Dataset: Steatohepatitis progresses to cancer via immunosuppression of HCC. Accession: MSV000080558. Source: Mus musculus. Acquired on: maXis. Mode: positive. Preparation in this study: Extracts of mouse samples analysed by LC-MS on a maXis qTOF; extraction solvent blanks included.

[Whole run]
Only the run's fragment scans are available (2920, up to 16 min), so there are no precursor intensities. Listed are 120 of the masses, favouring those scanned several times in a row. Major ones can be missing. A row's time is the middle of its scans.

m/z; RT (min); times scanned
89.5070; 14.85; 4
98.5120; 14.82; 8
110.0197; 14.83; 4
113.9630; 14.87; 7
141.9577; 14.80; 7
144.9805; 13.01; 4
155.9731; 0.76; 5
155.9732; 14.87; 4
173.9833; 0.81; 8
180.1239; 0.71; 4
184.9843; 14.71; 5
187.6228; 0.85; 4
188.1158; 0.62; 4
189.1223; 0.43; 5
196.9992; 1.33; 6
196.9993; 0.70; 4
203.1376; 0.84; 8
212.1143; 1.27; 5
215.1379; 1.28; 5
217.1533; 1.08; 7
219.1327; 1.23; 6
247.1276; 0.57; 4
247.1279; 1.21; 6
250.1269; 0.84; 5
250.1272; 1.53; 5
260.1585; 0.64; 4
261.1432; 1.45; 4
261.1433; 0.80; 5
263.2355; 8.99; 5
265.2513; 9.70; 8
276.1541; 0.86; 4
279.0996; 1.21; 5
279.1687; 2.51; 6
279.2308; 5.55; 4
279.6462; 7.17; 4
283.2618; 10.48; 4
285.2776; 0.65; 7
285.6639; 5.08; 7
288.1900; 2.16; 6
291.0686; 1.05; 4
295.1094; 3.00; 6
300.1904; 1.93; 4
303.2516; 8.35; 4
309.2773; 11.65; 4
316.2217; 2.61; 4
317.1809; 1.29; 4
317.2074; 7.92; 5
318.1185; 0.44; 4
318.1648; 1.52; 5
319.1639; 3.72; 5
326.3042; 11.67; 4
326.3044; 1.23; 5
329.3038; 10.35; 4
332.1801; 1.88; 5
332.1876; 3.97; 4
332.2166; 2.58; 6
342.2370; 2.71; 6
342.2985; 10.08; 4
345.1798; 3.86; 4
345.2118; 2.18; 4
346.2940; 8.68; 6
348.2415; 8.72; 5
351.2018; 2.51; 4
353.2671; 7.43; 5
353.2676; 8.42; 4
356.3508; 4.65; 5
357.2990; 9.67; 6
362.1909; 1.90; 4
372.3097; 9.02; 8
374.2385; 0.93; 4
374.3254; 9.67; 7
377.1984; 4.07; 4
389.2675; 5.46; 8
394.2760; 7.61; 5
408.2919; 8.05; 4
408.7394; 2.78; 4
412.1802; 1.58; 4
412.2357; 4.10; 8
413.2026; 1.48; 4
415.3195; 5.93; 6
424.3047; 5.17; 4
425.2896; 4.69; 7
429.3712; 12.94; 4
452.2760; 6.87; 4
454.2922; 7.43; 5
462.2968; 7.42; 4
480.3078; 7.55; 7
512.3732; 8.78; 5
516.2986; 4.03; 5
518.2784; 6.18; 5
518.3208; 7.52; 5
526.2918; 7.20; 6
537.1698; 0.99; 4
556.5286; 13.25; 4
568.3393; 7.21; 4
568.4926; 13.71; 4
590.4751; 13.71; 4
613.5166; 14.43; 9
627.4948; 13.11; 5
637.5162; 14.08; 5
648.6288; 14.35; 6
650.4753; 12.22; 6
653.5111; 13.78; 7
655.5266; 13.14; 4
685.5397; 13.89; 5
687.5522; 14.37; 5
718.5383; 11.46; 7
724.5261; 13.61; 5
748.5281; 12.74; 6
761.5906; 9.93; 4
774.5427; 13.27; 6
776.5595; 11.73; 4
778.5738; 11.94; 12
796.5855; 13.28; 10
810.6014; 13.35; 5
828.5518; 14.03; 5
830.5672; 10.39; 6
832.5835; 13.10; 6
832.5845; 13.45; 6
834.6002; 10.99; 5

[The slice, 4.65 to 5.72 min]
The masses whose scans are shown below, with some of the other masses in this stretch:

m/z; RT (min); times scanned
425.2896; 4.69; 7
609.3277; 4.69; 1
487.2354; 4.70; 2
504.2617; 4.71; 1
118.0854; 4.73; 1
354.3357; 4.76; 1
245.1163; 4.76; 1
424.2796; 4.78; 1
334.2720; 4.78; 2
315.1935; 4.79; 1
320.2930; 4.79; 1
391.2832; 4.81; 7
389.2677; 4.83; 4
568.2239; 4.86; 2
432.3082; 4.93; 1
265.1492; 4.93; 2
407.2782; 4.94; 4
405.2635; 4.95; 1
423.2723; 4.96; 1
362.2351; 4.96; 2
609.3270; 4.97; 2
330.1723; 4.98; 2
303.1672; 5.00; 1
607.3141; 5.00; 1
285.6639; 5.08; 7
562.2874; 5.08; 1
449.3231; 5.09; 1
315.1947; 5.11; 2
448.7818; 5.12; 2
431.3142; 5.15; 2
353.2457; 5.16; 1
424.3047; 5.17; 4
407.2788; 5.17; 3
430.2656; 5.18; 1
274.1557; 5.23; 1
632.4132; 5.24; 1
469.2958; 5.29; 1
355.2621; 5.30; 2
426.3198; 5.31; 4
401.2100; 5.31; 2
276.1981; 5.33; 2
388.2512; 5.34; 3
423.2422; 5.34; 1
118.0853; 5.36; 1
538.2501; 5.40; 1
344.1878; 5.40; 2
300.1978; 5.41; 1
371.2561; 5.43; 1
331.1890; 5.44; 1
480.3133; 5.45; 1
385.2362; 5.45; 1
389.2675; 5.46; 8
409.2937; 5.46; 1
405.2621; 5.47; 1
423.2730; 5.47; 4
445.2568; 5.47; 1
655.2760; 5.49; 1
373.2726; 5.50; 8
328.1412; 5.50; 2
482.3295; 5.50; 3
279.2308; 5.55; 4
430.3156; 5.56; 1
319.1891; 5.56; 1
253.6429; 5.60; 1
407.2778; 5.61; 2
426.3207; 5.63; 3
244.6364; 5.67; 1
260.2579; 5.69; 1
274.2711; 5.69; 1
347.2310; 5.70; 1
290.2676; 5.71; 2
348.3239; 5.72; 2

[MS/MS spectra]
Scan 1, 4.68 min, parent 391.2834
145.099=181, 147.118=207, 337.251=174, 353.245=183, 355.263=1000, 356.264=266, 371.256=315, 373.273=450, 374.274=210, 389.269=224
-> Composition C24H39O4+; not identified further. Likely class: Steroids and steroid derivatives.
Peak assignments: 373.273 = C24H37O3+ (loss of H2O) | 355.263 = C24H35O2+ (loss of 2 H2O) | 337.251 = C24H33O+ (loss of 3 H2O) | 145.099 = C11H13+

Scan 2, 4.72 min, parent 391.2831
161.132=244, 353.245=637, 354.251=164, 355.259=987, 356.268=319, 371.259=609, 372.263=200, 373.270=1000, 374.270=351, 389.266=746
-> Composition C24H39O4+; not identified further.
Peak assignments: 373.270 = C24H37O3+ (loss of H2O) | 355.259 = C24H35O2+ (loss of 2 H2O) | 161.132 = C12H17+

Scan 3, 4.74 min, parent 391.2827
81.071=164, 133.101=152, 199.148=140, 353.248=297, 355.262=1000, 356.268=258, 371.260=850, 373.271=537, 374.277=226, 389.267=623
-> Composition C24H39O4+; not identified further.
Peak assignments: 373.271 = C24H37O3+ (loss of H2O) | 355.262 = C24H35O2+ (loss of 2 H2O) | 199.148 = C15H19+ | 133.101 = C10H13+ | 81.071 = C6H9+

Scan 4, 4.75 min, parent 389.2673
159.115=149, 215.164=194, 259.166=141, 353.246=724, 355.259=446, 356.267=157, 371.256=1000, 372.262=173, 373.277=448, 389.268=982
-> Composition C24H37O4+; not identified further.
Peak assignments: 371.256 = C24H35O3+ (loss of H2O) | 353.246 = C24H33O2+ (loss of 2 H2O) | 259.166 = C17H23O2+ | 215.164 = C12H23O3+ | 159.115 = C12H15+

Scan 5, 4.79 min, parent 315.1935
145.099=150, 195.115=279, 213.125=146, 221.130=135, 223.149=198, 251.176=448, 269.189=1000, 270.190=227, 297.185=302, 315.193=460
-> Composition C20H27O3+; not identified further.
Structure candidates for C20H28O4 [M+H-H2O]+, most likely first: CC(C)(O)c1ccc2c(c1)C(O)CC1C(C)(C(=O)O)CCCC21C 22% | 1beta,7beta-Dihydroxydehydroabietic acid, CC(C)c1ccc2c(c1)C(O)CC1C(C)(C(=O)O)CCC(O)C21C 5% | none of these 73%
Peak assignments: 315.193 = C20H27O3+ precursor | 297.185 = C20H25O2+ (loss of H2O) | 269.189 = C19H25O+ (loss of CH2O2) | 251.176 = C19H23+ (loss of CH2O2 + H2O) | 223.149 = C17H19+ (loss of C3H8O3) | 221.130 = C17H17+ | 213.125 = C15H17O+ | 195.115 = C15H15+

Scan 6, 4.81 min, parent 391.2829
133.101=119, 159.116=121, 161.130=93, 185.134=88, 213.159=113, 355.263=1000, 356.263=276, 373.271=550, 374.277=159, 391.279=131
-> Composition C24H39O4+; not identified further.
Peak assignments: 391.279 = C24H39O4+ precursor | 373.271 = C24H37O3+ (loss of H2O) | 355.263 = C24H35O2+ (loss of 2 H2O) | 159.116 = C12H15+ | 133.101 = C10H13+

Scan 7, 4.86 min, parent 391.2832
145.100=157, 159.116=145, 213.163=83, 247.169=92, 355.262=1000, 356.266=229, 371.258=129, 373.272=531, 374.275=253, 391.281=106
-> Composition C24H39O4+; not identified further. Likely class: Steroids and steroid derivatives.
Peak assignments: 391.281 = C24H39O4+ precursor | 373.272 = C24H37O3+ (loss of H2O) | 355.262 = C24H35O2+ (loss of 2 H2O) | 247.169 = C16H23O2+ | 213.163 = C16H21+ | 159.116 = C12H15+ | 145.100 = C11H13+

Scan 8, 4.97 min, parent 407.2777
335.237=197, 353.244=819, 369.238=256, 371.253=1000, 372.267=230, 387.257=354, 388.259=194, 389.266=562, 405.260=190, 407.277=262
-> Composition C24H39O5+; not identified further.
Peak assignments: 407.277 = C24H39O5+ precursor | 389.266 = C24H37O4+ (loss of H2O) | 371.253 = C24H35O3+ (loss of 2 H2O) | 353.244 = C24H33O2+ (loss of 3 H2O) | 335.237 = C24H31O+

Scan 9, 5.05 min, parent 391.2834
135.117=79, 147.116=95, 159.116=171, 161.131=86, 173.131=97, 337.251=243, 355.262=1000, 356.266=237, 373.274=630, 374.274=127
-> Composition C24H39O4+; not identified further. Likely class: Steroids and steroid derivatives.
Peak assignments: 373.274 = C24H37O3+ (loss of H2O) | 355.262 = C24H35O2+ (loss of 2 H2O) | 337.251 = C24H33O+ (loss of 3 H2O) | 173.131 = C13H17+ | 161.131 = C12H17+ | 159.116 = C12H15+ | 147.116 = C11H15+ | 135.117 = C10H15+

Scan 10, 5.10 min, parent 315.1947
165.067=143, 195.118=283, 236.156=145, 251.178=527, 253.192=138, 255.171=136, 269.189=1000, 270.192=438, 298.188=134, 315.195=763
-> Composition C20H27O3+; not identified further.
Peak assignments: 315.195 = C20H27O3+ precursor | 269.189 = C19H25O+ (loss of CH2O2) | 253.192 = C19H25+ (loss of CH2O3) | 251.178 = C19H23+ (loss of CH2O2 + H2O)

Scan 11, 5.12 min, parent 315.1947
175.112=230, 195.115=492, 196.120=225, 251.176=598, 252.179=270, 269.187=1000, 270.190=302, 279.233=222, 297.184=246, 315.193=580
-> Composition C20H27O3+; not identified further.
Peak assignments: 315.193 = C20H27O3+ precursor | 297.184 = C20H25O2+ (loss of H2O) | 269.187 = C19H25O+ (loss of CH2O2) | 251.176 = C19H23+ (loss of CH2O2 + H2O) | 195.115 = C15H15+ | 175.112 = C12H15O+

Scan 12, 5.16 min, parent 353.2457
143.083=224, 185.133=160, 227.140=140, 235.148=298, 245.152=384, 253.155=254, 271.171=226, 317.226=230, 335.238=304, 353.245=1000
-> Composition C24H33O2+; not identified further. Likely class: Steroids and steroid derivatives.
Peak assignments: 353.245 = C24H33O2+ precursor | 335.238 = C24H31O+ (loss of H2O) | 317.226 = C24H29+ (loss of 2 H2O) | 253.155 = C18H21O+ | 245.152 = C16H21O2+ | 235.148 = C18H19+ | 227.140 = C16H19O+ | 185.133 = C14H17+ | 143.083 = C11H11+

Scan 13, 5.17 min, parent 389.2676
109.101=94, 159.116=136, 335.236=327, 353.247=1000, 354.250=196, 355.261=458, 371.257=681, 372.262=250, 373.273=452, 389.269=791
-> Composition C24H37O4+; not identified further.
Peak assignments: 389.269 = C24H37O4+ precursor | 371.257 = C24H35O3+ (loss of H2O) | 353.247 = C24H33O2+ (loss of 2 H2O) | 335.236 = C24H31O+ (loss of 3 H2O) | 159.116 = C12H15+ | 109.101 = C8H13+

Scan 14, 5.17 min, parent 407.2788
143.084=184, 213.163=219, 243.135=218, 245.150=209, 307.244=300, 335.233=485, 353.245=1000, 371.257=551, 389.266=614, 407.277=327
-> Level 3: C24H38O5 | [M+H]+ | 3-alpha-7-beta-12-keto or isomer | C(CC(C)C1CCC2C3C(O)CC4CC(O)CCC4(C)C3CC(=O)C12C)C(=O)O.
Peak assignments: 407.277 = C24H39O5+ precursor | 389.266 = C24H37O4+ (loss of H2O) | 371.257 = C24H35O3+ (loss of 2 H2O) | 353.245 = C24H33O2+ (loss of 3 H2O) | 335.233 = C24H31O+ | 245.150 = C16H21O2+ | 213.163 = C16H21+ | 143.084 = C11H11+

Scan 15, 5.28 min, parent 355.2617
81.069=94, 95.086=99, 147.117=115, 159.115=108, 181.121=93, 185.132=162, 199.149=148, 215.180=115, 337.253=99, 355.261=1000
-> Ion formula probably C24H35O2+. Likely class: Steroids and steroid derivatives.
Peak assignments: 355.261 = C24H35O2+ precursor | 337.253 = C24H33O+ (loss of H2O) | 215.180 = C16H23+ | 199.149 = C15H19+ | 185.132 = C14H17+ | 181.121 = C11H17O2+ | 159.115 = C12H15+ | 147.117 = C11H15+ | 95.086 = C7H11+ | 81.069 = C6H9+

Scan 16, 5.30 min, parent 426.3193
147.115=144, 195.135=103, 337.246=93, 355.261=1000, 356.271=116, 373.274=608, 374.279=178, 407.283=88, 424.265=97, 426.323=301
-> Formula C24H40O5, ion [M+NH4]+. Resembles cholic acid (CC(CCC(=O)O)C1CCC2C3C(O)CC4CC(O)CCC4(C)C3CC(O)C12C) but not peak for peak; possibly an isomer.
Peak assignments: 426.323 = C24H44NO5+ precursor | 373.274 = C24H37O3+ (loss of 2 H2O + NH3) | 355.261 = C24H35O2+ | 147.115 = C11H15+

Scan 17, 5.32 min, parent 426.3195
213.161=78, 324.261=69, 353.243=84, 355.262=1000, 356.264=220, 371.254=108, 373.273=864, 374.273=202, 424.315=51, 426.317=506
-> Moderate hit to cholic acid, CC(CCC(=O)O)C1CCC2C3C(O)CC4CC(O)CCC4(C)C3CC(O)C12C; C24H40O5 as [M+NH4]+. The formula is firmer than the structure.
Peak assignments: 426.317 = C24H44NO5+ precursor | 373.273 = C24H37O3+ (loss of 2 H2O + NH3) | 355.262 = C24H35O2+ | 213.161 = C16H21+

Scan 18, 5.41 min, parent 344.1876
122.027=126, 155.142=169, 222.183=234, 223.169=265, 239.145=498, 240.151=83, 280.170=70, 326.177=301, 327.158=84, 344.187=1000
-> Likely formula C17H29NO4S ([M+H]+, ion C17H30NO4S+).
Peak assignments: 344.187 = C17H30NO4S+ precursor | 327.158 = C17H27O4S+ (loss of NH3) | 326.177 = C17H28NO3S+ (loss of H2O) | 280.170 = C16H26NOS+ (loss of CH2O2 + H2O) | 239.145 = C14H23OS+ | 223.169 = C14H23O2+ | 222.183 = C14H24NO+ | 155.142 = C10H19O+ | 122.027 = C3H8NO2S+

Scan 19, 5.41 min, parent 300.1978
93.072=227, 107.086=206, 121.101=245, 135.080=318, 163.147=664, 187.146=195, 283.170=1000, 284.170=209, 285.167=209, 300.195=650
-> Ion formula probably C16H30NO2S+. A better scan would help confirm this.
Peak assignments: 300.195 = C16H30NO2S+ precursor | 283.170 = C16H27O2S+ (loss of NH3) | 187.146 = C14H19+ | 163.147 = C12H19+ | 135.080 = C9H11O+ | 121.101 = C9H13+ | 107.086 = C8H11+

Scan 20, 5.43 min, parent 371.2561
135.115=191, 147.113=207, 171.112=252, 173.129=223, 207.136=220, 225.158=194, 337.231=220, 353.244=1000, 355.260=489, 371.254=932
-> Ion formula probably C24H35O3+.

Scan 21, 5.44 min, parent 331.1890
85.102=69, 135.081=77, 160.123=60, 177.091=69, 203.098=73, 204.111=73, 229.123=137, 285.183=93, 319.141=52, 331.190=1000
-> Composition C20H27O4+; not identified further.

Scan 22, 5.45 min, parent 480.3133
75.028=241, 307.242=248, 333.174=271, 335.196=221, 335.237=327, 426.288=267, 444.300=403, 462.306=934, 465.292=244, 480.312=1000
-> Ion formula probably C27H46NO4S+. A better scan would help confirm this.

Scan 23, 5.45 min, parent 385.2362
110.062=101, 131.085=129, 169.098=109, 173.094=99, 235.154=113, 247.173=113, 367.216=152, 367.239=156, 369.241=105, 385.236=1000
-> Ion formula probably C24H33O4+. A better scan would help confirm this.

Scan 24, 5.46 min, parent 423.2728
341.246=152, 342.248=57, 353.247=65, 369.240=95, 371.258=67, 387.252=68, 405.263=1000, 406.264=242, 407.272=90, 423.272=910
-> Likely formula C24H38O6 ([M+H]+, ion C24H39O6+).
Peak assignments: 423.272 = C24H39O6+ precursor | 405.263 = C24H37O5+ (loss of H2O) | 387.252 = C24H35O4+ (loss of 2 H2O) | 369.240 = C24H33O3+ (loss of 3 H2O) | 341.246 = C23H33O2+

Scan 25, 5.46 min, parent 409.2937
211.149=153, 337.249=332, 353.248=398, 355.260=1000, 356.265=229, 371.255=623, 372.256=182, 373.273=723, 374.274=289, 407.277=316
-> Likely Muricholic acid, CC(CCC(=O)O)C1CCC2C3C(O)C(O)C4CC(O)CCC4(C)C3CCC12C or a close isomer (C24H40O5, [M+H]+).

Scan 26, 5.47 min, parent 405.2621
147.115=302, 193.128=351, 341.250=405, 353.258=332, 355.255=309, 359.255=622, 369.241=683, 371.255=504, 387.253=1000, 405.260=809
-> Appears at about the same time as scan 24, and together they fit one molecule, C24H38O6, as [M+H]+ there and [M+H-H2O]+ here. That would make the ion C24H37O5+.

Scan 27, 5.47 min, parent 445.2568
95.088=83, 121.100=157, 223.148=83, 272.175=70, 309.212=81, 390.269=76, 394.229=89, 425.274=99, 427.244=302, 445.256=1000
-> Elutes with scan 24, and the two masses fit one molecule, C24H38O6, as [M+H]+ there and [M+Na]+ here. From this scan alone: Ion formula probably C26H37O6+. A better scan would help confirm this.

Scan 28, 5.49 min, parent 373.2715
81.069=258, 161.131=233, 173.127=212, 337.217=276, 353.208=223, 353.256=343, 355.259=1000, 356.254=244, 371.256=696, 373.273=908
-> Ion formula probably C24H37O3+.

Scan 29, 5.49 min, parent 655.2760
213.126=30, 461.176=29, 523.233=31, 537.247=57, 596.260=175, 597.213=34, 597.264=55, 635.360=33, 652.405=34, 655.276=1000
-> Ion formula probably C33H44NaO12+. A better scan would help confirm this.
Peak assignments: 655.276 = C33H44NaO12+ precursor | 523.233 = C30H35O8+

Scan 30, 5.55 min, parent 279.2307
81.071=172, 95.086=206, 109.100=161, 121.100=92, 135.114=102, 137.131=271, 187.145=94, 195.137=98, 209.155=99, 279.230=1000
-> Composition C18H31O2+; not identified further.

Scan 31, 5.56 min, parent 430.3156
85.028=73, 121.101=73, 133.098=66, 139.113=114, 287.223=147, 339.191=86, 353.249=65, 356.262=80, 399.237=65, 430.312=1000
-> Composition C23H44NO6+; not identified further. A better scan would help confirm this.

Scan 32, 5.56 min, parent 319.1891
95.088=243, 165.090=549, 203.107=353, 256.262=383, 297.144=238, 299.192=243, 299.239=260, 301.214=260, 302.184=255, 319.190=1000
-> Ion formula probably C19H27O4+. Much of the strong signal is not assigned to this ion.

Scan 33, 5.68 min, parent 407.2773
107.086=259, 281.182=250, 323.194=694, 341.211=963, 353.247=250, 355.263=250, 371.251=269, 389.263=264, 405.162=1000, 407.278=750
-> Ion formula probably C24H39O5+.

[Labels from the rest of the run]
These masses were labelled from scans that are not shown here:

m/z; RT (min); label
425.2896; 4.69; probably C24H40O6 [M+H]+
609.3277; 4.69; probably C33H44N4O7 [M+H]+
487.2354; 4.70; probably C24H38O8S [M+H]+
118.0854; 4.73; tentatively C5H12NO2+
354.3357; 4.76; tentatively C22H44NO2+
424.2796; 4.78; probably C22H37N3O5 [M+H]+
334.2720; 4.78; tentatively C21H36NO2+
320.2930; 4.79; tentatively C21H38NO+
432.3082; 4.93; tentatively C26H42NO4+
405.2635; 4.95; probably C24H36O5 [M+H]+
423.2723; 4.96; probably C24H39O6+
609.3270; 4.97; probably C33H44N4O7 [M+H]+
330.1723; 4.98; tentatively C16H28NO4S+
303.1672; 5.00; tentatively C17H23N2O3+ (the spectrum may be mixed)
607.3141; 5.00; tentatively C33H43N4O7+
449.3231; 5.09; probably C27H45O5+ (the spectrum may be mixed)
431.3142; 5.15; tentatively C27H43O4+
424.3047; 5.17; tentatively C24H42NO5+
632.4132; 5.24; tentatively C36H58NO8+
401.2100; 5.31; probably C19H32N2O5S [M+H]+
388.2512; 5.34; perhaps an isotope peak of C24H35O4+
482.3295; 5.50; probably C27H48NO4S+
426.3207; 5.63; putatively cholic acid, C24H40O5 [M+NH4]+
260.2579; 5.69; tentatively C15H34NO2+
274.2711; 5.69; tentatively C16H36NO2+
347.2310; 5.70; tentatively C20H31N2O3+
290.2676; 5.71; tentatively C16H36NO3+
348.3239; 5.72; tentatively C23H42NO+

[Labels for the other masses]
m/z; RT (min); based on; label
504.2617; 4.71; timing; probably [M+NH4]+ of the molecule that gives 487.2354 (C24H38O8S)
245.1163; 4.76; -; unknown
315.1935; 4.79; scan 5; C20H27O3+
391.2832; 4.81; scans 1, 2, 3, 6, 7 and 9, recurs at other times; C24H39O4+ (perhaps background, or a peak's tail)
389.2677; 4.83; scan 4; C24H37O4+
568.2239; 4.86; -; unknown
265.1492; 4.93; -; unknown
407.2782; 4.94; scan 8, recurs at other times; C24H39O5+ (perhaps background, or a peak's tail)
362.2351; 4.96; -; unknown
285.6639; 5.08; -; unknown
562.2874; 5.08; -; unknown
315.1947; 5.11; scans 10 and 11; C20H27O3+
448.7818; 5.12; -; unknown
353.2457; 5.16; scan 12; C24H33O2+
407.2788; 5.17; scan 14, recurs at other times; tentatively 3-alpha-7-beta-12-keto or an isomer, C24H38O5 [M+H]+ (perhaps background, or a peak's tail)
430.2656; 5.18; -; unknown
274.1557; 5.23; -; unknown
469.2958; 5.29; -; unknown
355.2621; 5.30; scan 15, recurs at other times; tentatively C24H35O2+ (perhaps background, or a peak's tail)
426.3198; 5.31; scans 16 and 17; tentatively cholic acid or an isomer, C24H40O5 [M+NH4]+
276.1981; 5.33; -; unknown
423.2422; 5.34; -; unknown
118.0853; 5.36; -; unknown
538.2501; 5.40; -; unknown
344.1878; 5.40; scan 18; probably C17H29NO4S [M+H]+
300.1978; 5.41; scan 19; tentatively C16H30NO2S+
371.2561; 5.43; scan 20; tentatively C24H35O3+
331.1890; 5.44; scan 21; probably C20H27O4+
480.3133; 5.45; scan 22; tentatively C27H46NO4S+
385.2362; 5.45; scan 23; tentatively C24H33O4+
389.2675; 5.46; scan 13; C24H37O4+
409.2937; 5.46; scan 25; likely Muricholic acid or an isomer, C24H40O5 [M+H]+
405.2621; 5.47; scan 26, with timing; probably [M+H-H2O]+ of the molecule that gives 423.2730 (C24H38O6)
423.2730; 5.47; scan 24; probably C24H38O6 [M+H]+
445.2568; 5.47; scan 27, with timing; tentatively C26H37O6+, though it may just be [M+Na]+ of the molecule that gives 423.2730 (C24H38O6)
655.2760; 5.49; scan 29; tentatively C33H44NaO12+
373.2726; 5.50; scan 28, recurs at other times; tentatively C24H37O3+ (perhaps background, or a peak's tail)
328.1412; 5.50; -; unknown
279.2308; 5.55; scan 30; probably C18H31O2+
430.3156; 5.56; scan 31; probably C23H44NO6+
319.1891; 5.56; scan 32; tentatively C19H27O4+ (the spectrum may be mixed)
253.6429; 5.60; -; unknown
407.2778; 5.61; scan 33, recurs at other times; tentatively C24H39O5+ (perhaps background, or a peak's tail)
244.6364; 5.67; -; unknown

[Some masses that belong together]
- At 4.70 min, 2 masses probably come from one molecule, C24H38O8S: 487.2354 [M+H]+ and 504.2617 [M+NH4]+.
- At 5.47 min, 2 masses probably come from one molecule, C24H38O6: 423.2730 [M+H]+ and 405.2621 [M+H-H2O]+.